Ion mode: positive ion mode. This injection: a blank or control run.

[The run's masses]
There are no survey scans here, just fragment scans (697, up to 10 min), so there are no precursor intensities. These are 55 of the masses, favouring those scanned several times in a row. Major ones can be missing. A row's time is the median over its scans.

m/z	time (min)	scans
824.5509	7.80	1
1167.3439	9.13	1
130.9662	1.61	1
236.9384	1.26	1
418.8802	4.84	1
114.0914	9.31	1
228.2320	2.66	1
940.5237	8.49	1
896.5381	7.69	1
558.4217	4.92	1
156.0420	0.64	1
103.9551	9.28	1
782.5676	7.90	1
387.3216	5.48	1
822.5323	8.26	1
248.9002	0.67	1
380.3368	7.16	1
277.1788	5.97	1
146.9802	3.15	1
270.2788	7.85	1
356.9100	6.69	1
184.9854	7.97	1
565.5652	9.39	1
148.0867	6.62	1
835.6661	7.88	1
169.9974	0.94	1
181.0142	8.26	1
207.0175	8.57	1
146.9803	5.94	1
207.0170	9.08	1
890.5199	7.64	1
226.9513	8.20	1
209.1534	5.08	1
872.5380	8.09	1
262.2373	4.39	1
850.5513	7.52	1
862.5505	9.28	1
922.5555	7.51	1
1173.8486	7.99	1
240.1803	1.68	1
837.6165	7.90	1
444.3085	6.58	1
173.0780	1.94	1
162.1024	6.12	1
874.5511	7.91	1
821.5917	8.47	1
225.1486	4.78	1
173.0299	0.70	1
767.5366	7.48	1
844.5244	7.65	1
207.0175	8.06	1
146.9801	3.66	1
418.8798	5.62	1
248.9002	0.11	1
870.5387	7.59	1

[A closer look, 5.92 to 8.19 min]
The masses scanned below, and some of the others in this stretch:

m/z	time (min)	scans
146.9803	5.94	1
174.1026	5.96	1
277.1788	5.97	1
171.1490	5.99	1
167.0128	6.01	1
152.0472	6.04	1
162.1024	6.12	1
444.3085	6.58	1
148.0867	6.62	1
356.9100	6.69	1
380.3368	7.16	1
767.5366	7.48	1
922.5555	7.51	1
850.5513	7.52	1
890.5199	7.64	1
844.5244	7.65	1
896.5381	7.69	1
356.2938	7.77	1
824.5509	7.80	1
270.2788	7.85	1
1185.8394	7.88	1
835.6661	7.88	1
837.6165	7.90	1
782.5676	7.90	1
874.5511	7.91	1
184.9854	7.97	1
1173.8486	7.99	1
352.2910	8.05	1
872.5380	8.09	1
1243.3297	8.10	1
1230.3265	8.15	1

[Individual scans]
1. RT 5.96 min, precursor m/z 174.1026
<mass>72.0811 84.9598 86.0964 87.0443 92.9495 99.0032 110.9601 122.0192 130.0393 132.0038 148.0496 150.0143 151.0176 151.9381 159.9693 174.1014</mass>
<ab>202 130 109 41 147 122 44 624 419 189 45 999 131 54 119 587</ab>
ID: Tentative composition C10H12N3+. This spectrum alone may not be enough to confirm it. Some main peaks are unassigned, so the spectrum may be mixed.

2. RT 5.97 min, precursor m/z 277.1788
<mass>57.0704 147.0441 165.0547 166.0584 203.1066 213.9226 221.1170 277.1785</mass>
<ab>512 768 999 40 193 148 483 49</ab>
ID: Tentatively 3,5-Di-tert-butyl-4-hydroxycinnamic acid, (E)-, CC(C)(C)c1cc(C=CC(=O)O)cc(C(C)(C)C)c1O (C17H24O3, [M+H]+).
Peak assignments:
  277.1785 precursor
  221.1170 C13H17O3+
  203.1066 C13H15O2+
  165.0547 C9H9O3+
  147.0441 C9H7O2+
  57.0704 C4H9+
Possible structures for C17H24O3 [M+H]+ (probability):
  3,5-Di-tert-butyl-4-hydroxycinnamic acid, (E)-, CC(C)(C)c1cc(C=CC(=O)O)cc(C(C)(C)C)c1O, p=54%
  6,8-ditert-butyl-2-hydroxy-2,3-dihydrochromen-4-one, CC(C)(C)c1cc2c(c(C(C)(C)C)c1)OC(O)CC2=O, p=4%
  not listed, p=42%

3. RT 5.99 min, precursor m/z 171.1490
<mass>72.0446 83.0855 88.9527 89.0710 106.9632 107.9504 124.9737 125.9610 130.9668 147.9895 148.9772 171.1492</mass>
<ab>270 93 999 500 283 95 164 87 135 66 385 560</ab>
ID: Ion formula C9H19N2O+; adduct and structure open. This scan alone may not settle the call. Some main peaks are unassigned, so the spectrum may be mixed.

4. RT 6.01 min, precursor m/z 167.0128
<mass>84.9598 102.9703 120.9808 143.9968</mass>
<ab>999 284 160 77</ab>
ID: Reads as inorganic or metal-containing ion.

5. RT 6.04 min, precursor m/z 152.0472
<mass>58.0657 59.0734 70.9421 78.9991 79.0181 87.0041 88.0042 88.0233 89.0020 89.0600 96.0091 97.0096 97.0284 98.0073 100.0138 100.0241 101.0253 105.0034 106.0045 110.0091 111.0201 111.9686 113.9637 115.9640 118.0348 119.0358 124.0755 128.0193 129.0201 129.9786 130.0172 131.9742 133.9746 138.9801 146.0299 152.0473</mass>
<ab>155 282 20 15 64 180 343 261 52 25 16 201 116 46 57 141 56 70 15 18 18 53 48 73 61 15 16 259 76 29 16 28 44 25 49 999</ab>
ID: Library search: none. No confident formula.

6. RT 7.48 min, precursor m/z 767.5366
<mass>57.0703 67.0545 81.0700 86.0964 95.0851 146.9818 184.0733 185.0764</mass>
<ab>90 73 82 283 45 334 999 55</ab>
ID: Tentative composition C41H78NNaO8P+. The selected precursor is its M+1 isotope peak.

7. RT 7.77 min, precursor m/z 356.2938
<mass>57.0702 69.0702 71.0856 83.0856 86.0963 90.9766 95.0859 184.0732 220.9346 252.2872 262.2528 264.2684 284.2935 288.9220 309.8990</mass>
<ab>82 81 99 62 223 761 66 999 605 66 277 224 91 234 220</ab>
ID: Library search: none. No confident formula.

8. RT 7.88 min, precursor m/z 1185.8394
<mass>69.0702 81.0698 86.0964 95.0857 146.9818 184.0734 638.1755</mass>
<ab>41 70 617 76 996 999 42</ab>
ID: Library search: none. No confident formula.

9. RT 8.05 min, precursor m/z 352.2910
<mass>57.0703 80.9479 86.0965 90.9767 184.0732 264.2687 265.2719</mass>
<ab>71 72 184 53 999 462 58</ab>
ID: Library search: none. No confident formula.

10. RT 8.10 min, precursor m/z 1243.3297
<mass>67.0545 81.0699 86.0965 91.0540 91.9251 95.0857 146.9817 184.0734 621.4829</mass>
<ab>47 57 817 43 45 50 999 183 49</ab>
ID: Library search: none. No confident formula.

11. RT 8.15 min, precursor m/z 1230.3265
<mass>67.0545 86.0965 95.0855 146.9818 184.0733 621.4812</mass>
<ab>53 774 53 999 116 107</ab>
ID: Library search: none. No confident formula.

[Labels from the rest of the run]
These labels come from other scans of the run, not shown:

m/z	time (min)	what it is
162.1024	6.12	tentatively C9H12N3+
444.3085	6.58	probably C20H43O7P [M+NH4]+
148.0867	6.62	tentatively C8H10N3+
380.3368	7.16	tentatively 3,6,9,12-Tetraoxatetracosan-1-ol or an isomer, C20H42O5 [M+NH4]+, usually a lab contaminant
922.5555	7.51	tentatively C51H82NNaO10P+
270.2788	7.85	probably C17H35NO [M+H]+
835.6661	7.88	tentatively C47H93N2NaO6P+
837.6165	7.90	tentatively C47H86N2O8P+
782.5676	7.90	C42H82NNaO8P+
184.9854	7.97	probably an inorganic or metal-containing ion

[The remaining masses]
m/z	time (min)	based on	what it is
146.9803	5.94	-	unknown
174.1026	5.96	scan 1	tentatively C10H12N3+ (the spectrum may be mixed)
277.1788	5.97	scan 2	tentatively 3,5-Di-tert-butyl-4-hydroxycinnamic acid, (E)-, C17H24O3 [M+H]+, usually a lab contaminant
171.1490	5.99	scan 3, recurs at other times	probably C9H19N2O+ (the spectrum may be mixed) (perhaps background, or a peak's tail)
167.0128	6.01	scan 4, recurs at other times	probably an inorganic or metal-containing ion (perhaps background, or a peak's tail)
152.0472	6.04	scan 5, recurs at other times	unknown (perhaps background, or a peak's tail)
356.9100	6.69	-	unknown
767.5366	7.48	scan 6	perhaps an isotope peak of C41H78NNaO8P+
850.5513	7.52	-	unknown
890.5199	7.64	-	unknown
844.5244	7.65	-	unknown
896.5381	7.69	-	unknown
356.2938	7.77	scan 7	unknown
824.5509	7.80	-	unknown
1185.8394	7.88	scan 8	unknown
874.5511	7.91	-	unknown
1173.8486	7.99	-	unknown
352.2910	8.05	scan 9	unknown
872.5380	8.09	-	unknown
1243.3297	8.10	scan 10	unknown
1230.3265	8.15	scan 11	unknown